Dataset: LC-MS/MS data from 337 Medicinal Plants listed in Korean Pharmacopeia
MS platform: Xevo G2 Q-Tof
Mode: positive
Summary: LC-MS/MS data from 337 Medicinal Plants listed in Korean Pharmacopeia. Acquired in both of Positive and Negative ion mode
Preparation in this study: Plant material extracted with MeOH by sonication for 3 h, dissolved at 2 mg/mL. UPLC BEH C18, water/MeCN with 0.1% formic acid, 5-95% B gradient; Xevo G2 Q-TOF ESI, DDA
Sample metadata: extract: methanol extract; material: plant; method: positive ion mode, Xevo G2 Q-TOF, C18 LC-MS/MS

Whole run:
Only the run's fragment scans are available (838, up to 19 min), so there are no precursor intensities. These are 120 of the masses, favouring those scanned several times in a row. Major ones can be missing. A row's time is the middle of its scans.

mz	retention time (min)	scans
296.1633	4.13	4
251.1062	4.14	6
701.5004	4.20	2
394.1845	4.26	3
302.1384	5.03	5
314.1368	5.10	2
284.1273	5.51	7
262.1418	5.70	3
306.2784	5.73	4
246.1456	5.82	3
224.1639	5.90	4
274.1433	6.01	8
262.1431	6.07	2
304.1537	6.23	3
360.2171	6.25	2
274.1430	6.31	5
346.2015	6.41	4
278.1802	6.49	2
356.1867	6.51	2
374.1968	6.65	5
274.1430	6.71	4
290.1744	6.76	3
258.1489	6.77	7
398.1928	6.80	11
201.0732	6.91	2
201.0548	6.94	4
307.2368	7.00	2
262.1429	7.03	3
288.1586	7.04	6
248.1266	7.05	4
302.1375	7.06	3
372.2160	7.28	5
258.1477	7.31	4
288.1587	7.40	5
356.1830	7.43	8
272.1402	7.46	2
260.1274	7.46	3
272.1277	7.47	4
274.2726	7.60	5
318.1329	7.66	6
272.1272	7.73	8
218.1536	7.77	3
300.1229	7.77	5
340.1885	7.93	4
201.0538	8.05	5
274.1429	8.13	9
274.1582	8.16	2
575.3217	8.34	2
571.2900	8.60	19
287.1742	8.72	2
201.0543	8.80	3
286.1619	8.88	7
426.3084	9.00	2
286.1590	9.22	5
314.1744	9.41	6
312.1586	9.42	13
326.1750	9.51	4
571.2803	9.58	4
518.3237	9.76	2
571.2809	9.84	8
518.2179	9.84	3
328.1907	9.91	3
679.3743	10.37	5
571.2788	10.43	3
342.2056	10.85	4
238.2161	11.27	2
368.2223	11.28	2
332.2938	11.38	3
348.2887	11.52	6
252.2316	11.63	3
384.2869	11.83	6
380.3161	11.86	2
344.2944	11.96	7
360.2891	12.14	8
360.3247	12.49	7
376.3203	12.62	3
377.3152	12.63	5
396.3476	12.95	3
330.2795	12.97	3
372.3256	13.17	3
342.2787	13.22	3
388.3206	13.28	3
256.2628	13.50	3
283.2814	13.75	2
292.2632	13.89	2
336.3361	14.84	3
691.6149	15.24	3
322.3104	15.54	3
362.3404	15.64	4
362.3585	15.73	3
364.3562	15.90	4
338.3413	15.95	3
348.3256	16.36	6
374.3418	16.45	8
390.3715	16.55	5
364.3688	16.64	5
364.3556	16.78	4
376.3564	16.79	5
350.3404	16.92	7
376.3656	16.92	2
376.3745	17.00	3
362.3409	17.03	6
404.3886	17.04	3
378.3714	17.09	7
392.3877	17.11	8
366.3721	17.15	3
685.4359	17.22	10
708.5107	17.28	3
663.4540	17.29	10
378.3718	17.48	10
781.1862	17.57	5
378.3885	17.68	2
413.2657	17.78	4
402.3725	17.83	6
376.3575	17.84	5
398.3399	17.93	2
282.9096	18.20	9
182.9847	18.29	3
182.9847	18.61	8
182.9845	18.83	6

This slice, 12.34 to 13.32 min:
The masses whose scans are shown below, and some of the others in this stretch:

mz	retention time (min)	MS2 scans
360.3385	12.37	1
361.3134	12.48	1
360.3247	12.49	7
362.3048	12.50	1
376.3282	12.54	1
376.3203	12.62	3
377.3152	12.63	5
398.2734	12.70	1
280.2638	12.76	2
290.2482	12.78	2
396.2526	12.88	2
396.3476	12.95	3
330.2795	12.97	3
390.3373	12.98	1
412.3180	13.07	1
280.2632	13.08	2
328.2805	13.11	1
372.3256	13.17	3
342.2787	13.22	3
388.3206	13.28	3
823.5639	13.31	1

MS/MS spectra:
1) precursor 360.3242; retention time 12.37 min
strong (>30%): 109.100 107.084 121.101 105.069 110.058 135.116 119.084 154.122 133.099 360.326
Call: A weak lead: FA 20:4 amide of isobutylamine, C24H41NO, [M+H]+. Estimated probability 0.75.
Assigned peaks:
  105.069 = C8H9+
  107.084 = C8H11+
  109.100 = C8H13+
  110.058 = C6H8NO+
  119.084 = C9H11+
  121.101 = C9H13+
  135.116 = C10H15+
  154.122 = C9H16NO+
  360.326 = C24H42NO+ (precursor)

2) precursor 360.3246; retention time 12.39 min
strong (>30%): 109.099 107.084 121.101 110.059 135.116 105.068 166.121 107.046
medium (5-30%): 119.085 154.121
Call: A weak lead: FA 20:4 amide of isobutylamine, C24H41NO, [M+H]+. Estimated probability 0.75.
Assigned peaks:
  105.068 = C8H9+
  107.084 = C8H11+
  109.099 = C8H13+
  110.059 = C6H8NO+
  119.085 = C9H11+
  121.101 = C9H13+
  135.116 = C10H15+
  154.121 = C9H16NO+
  166.121 = C10H16NO+

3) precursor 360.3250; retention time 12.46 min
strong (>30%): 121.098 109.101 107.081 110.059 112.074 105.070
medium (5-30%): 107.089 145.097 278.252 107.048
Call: Small ions: 109.101 C8H13+, 105.070 C8H9+. No formula scored well. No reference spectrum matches.

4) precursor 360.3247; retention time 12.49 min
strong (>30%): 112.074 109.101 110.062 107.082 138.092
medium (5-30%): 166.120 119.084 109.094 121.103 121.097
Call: Composition C24H42NO+; not identified further. A better scan would help confirm this.

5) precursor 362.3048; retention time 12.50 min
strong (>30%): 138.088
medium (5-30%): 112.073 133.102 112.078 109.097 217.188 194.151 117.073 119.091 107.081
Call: Tentative composition C23H40NO2+. Some main peaks are unassigned, so the spectrum may be mixed.

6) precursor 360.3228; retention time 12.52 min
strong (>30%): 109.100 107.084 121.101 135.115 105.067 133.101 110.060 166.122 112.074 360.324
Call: A weak lead: FA 20:4 amide of isobutylamine, C24H41NO, [M+H]+. Estimated probability 0.74.
Assigned peaks:
  107.084 = C8H11+
  109.100 = C8H13+
  110.060 = C6H8NO+
  112.074 = C6H10NO+
  121.101 = C9H13+
  133.101 = C10H13+
  135.115 = C10H15+
  166.122 = C10H16NO+
  360.324 = C24H42NO+ (precursor)

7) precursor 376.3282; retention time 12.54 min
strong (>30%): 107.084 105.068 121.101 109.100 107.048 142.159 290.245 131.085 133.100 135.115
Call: Small ions: 142.159 C9H20N+, 133.100 C10H13+, 131.085 C10H11+, 121.101 C9H13+, 109.100 C8H13+. No formula scored well. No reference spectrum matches.

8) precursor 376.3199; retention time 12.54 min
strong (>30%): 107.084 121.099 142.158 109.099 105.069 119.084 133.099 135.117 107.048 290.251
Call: Tentative composition C24H42NO2+. Estimated probability 0.89.
Assigned peaks:
  105.069 = C8H9+
  107.048 = C7H7O+
  107.084 = C8H11+
  109.099 = C8H13+
  119.084 = C9H11+
  121.099 = C9H13+
  133.099 = C10H13+
  135.117 = C10H15+
  142.158 = C9H20N+

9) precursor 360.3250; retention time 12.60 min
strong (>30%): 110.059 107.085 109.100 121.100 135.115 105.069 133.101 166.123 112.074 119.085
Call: A weak lead: FA 20:4 amide of isobutylamine, C24H41NO, [M+H]+. Estimated probability 0.75.
Assigned peaks:
  105.069 = C8H9+
  107.085 = C8H11+
  109.100 = C8H13+
  110.059 = C6H8NO+
  112.074 = C6H10NO+
  119.085 = C9H11+
  121.100 = C9H13+
  133.101 = C10H13+
  135.115 = C10H15+

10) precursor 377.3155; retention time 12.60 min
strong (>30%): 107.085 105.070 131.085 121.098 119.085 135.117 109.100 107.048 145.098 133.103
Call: Small ions: 135.117 C10H15+, 131.085 C10H11+, 119.085 C9H11+, 109.100 C8H13+, 105.070 C8H9+. Tentative formulas, best first: C23H41N2O2+, score 0.34. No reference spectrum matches.

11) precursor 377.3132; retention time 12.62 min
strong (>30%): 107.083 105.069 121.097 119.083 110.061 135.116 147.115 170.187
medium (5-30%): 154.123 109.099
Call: Small ions: 154.123 C9H16NO+, 135.116 C10H15+, 105.069 C8H9+. No formula scored well. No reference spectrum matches.

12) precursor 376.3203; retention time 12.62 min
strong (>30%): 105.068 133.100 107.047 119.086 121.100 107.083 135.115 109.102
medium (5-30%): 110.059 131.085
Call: Composition C24H42NO2+; not identified further. Estimated probability 0.98.
Assigned peaks:
  105.068 = C8H9+
  107.047 = C7H7O+
  110.059 = C6H8NO+
  119.086 = C9H11+
  121.100 = C9H13+
  131.085 = C10H11+
  133.100 = C10H13+
  135.115 = C10H15+

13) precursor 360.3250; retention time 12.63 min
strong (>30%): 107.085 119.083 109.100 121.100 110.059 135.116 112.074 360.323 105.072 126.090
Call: A weak lead: FA 20:4 amide of isobutylamine, C24H41NO, [M+H]+. Estimated probability 0.74.
Assigned peaks:
  107.085 = C8H11+
  109.100 = C8H13+
  110.059 = C6H8NO+
  112.074 = C6H10NO+
  121.100 = C9H13+
  126.090 = C7H12NO+
  135.116 = C10H15+
  360.323 = C24H42NO+ (precursor)

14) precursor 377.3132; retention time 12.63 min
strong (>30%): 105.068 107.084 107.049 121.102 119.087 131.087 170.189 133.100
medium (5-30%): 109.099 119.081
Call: Small ions: 170.189 C11H24N+. Tentative formulas, best first: C23H41N2O2+, score 0.13. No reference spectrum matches.

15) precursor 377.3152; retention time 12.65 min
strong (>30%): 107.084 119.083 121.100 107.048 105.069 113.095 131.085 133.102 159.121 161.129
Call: Small ions: 131.085 C10H11+, 105.069 C8H9+. No formula scored well. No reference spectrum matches.

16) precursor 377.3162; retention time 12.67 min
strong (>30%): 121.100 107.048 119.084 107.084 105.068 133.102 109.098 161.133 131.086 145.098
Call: Small ions: 161.133 C12H17+, 131.086 C10H11+. Tentative formulas, best first: C23H41N2O2+, score 0.16. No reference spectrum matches.

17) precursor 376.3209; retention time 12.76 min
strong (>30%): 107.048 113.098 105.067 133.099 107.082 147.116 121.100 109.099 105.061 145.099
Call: Composition C24H42NO2+; not identified further. Some main peaks are unassigned, so the spectrum may be mixed.

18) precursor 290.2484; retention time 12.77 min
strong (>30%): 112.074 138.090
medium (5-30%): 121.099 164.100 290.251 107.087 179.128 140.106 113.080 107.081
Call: Tentative composition C19H32NO+. Estimated probability 0.59.
Assigned peaks:
  112.074 = C6H10NO+
  138.090 = C8H12NO+
  140.106 = C8H14NO+

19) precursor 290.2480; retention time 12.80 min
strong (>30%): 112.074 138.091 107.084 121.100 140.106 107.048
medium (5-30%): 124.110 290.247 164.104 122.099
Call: A weak lead: FA 14:3 amide of piperidine, C19H31NO, [M+H]+. Estimated probability 0.62.
Assigned peaks:
  107.048 = C7H7O+
  107.084 = C8H11+
  112.074 = C6H10NO+
  121.100 = C9H13+
  124.110 = C8H14N+
  138.091 = C8H12NO+
  140.106 = C8H14NO+
  290.247 = C19H32NO+ (precursor)

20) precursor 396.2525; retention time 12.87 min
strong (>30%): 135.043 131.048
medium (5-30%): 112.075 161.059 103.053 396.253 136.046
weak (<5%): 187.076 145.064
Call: Neutral formula C25H33NO3 ([M+H]+); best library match Piperchabamide c, SMILES O=C(C=CC=CCCCCCCC=Cc1ccc2c(c1)OCO2)N1CCCCC1. Branching and double-bond position are not determined by this spectrum. Belongs to Organoheterocyclic compounds / Benzodioxoles.
Assigned peaks:
  103.053 = C8H7+
  112.075 = C6H10NO+
  131.048 = C9H7O+
  135.043 = C8H7O2+
  145.064 = C10H9O+
  161.059 = C10H9O2+
  396.253 = C25H34NO3+ (precursor)

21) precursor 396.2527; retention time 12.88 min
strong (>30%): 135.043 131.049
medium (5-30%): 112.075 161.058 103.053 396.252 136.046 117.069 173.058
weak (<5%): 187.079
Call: Level 3: C25H33NO3 | [M+H]+ | Piperchabamide c or isomer | C1CCCCN1C(=O)C=CC=CCCCCCCC=Cc1ccc2c(c1)OCO2 Chain isomers are possible. Class: Benzodioxoles.
Assigned peaks:
  103.053 = C8H7+
  112.075 = C6H10NO+
  117.069 = C9H9+
  131.049 = C9H7O+
  135.043 = C8H7O2+
  161.058 = C10H9O2+
  173.058 = C11H9O2+
  396.252 = C25H34NO3+ (precursor)

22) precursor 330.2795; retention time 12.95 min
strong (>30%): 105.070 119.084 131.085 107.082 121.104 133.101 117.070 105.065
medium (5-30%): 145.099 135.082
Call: Tentative formulas, best first: C22H36NO+, score 0.56. Assuming C22H36NO+: fragment formulas: 133.101 C10H13+, 131.085 C10H11+, 119.084 C9H11+, 117.070 C9H9+, 105.070 C8H9+. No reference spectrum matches.

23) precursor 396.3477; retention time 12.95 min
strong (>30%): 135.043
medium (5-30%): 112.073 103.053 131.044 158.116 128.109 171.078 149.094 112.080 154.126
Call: No formula scored well. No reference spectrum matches.

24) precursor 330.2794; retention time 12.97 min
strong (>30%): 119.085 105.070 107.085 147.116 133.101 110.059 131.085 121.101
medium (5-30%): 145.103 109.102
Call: Tentative formulas, best first: C22H36NO+, score 0.72. Assuming C22H36NO+: fragments: 147.116 C11H15+, 133.101 C10H13+, 131.085 C10H11+, 121.101 C9H13+, 119.085 C9H11+, 110.059 C6H8NO+, 107.085 C8H11+, 105.070 C8H9+. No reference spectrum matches.

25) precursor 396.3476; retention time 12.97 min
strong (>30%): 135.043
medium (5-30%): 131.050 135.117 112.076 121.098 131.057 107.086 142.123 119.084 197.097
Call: Small ions: 142.123 C8H16NO+, 112.076 C6H10NO+. No formula scored well. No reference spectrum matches.

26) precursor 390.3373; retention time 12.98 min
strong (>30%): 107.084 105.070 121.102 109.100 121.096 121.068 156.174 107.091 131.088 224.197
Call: Small ions: 156.174 C10H22N+, 121.102 C9H13+, 105.070 C8H9+. Tentative formulas, best first: C25H44NO2+, score 0.42. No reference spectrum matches.

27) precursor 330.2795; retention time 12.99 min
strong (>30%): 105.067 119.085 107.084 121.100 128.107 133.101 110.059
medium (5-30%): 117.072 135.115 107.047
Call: Tentative composition C22H36NO+. Estimated probability 0.64.
Assigned peaks:
  107.047 = C7H7O+
  107.084 = C8H11+
  110.059 = C6H8NO+
  119.085 = C9H11+
  121.100 = C9H13+
  128.107 = C7H14NO+
  133.101 = C10H13+
  135.115 = C10H15+

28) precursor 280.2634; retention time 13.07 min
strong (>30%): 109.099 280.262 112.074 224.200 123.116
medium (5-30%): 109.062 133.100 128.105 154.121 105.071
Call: Ion C18H34NO+, likely [M+H]+ of C18H33NO; structure open. Estimated probability 0.73.
Assigned peaks:
  109.099 = C8H13+
  112.074 = C6H10NO+
  123.116 = C9H15+
  128.105 = C7H14NO+
  133.100 = C10H13+
  154.121 = C9H16NO+
  224.200 = C14H26NO+ loss of C4H8
  280.262 = C18H34NO+ (precursor)

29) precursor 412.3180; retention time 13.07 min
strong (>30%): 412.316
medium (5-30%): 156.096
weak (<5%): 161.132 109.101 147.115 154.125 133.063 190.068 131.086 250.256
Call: Small ions: 161.132 C12H17+, 131.086 C10H11+, 109.101 C8H13+. No formula scored well. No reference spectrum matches.

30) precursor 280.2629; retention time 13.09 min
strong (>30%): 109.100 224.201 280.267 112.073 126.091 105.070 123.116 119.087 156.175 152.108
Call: Ion C18H34NO+, likely [M+H]+ of C18H33NO; structure open.

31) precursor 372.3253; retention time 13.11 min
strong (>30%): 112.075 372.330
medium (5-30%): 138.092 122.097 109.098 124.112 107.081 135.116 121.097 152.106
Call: Tentative composition C25H42NO+. Estimated probability 0.60.
Assigned peaks:
  112.075 = C6H10NO+
  124.112 = C8H14N+
  135.116 = C10H15+
  138.092 = C8H12NO+
  152.106 = C9H14NO+

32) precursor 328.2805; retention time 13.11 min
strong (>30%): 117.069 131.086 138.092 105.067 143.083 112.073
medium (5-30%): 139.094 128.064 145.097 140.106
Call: No formula scored well. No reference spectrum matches.

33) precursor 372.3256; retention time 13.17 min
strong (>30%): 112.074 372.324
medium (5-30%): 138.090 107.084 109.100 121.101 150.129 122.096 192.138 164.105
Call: Tentative composition C25H42NO+. Estimated probability 0.64.
Assigned peaks:
  107.084 = C8H11+
  109.100 = C8H13+
  112.074 = C6H10NO+
  121.101 = C9H13+
  122.096 = C8H12N+
  138.090 = C8H12NO+
  164.105 = C10H14NO+
  192.138 = C12H18NO+
  372.324 = C25H42NO+ (precursor)

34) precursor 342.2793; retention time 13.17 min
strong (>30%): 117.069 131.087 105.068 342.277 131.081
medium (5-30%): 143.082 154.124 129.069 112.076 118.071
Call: Small ions: 129.069 C10H9+, 112.076 C6H10NO+. No formula scored well. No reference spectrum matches.

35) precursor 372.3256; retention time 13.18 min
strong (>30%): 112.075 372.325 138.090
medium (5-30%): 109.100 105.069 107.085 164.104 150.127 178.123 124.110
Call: Tentative composition C25H42NO+. Estimated probability 0.64.
Assigned peaks:
  105.069 = C8H9+
  107.085 = C8H11+
  109.100 = C8H13+
  112.075 = C6H10NO+
  124.110 = C8H14N+
  138.090 = C8H12NO+
  150.127 = C10H16N+
  178.123 = C11H16NO+
  372.325 = C25H42NO+ (precursor)

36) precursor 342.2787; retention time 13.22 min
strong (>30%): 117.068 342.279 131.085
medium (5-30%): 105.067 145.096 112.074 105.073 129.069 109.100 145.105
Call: Tentative formulas, best first: C23H36NO+, score 0.75. Top candidate: [M+H]+ of C23H35NO. Assuming C23H36NO+: assigned ions: 131.085 C10H11+, 129.069 C10H9+, 117.068 C9H9+, 112.074 C6H10NO+, 109.100 C8H13+. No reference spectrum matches.

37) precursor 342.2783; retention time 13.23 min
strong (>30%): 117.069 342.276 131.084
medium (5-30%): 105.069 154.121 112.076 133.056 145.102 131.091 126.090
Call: Tentative formulas, best first: C23H36NO+, score 0.75. Top candidate: [M+H]+ of C23H35NO. Assuming C23H36NO+: fragment formulas: 154.121 C9H16NO+, 131.084 C10H11+, 126.090 C7H12NO+, 117.069 C9H9+, 112.076 C6H10NO+, 105.069 C8H9+. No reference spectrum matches.

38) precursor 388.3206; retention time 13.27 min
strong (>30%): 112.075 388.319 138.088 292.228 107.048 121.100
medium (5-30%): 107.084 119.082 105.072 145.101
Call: Tentative composition C25H42NO2+. Estimated probability 0.60.
Assigned peaks:
  107.048 = C7H7O+
  107.084 = C8H11+
  112.075 = C6H10NO+
  121.100 = C9H13+
  145.101 = C11H13+
  292.228 = C18H30NO2+ loss of C7H12
  388.319 = C25H42NO2+ (precursor)

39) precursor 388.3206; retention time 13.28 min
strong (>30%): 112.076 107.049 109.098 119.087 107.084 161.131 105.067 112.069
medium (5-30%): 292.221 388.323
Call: Tentative composition C25H42NO2+.

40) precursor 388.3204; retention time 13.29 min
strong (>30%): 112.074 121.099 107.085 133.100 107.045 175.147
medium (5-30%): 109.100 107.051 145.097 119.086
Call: Tentative composition C25H42NO2+. Estimated probability 0.86.
Assigned peaks:
  107.085 = C8H11+
  109.100 = C8H13+
  112.074 = C6H10NO+
  119.086 = C9H11+
  121.099 = C9H13+
  133.100 = C10H13+
  175.147 = C13H19+

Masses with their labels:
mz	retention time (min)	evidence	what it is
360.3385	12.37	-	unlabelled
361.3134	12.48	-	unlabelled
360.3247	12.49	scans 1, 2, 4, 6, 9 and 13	tentatively FA 20:4 amide of isobutylamine, C24H41NO [M+H]+
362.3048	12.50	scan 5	tentatively C23H40NO2+ (the spectrum may be mixed)
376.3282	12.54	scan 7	unlabelled
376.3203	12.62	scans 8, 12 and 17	tentatively C24H42NO2+
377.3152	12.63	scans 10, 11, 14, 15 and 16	unlabelled
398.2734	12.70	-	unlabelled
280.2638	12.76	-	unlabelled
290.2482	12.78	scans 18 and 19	tentatively FA 14:3 amide of piperidine, C19H31NO [M+H]+
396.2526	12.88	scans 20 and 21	putatively Piperchabamide c or an isomer, C25H33NO3 [M+H]+
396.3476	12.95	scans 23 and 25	unlabelled
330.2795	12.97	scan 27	tentatively C22H36NO+
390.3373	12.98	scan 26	unlabelled
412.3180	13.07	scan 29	unlabelled
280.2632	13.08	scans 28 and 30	probably C18H33NO [M+H]+
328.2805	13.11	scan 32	unlabelled
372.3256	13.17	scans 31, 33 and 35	tentatively C25H42NO+
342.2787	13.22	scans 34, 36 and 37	unlabelled
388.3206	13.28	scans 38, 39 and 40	tentatively C25H42NO2+
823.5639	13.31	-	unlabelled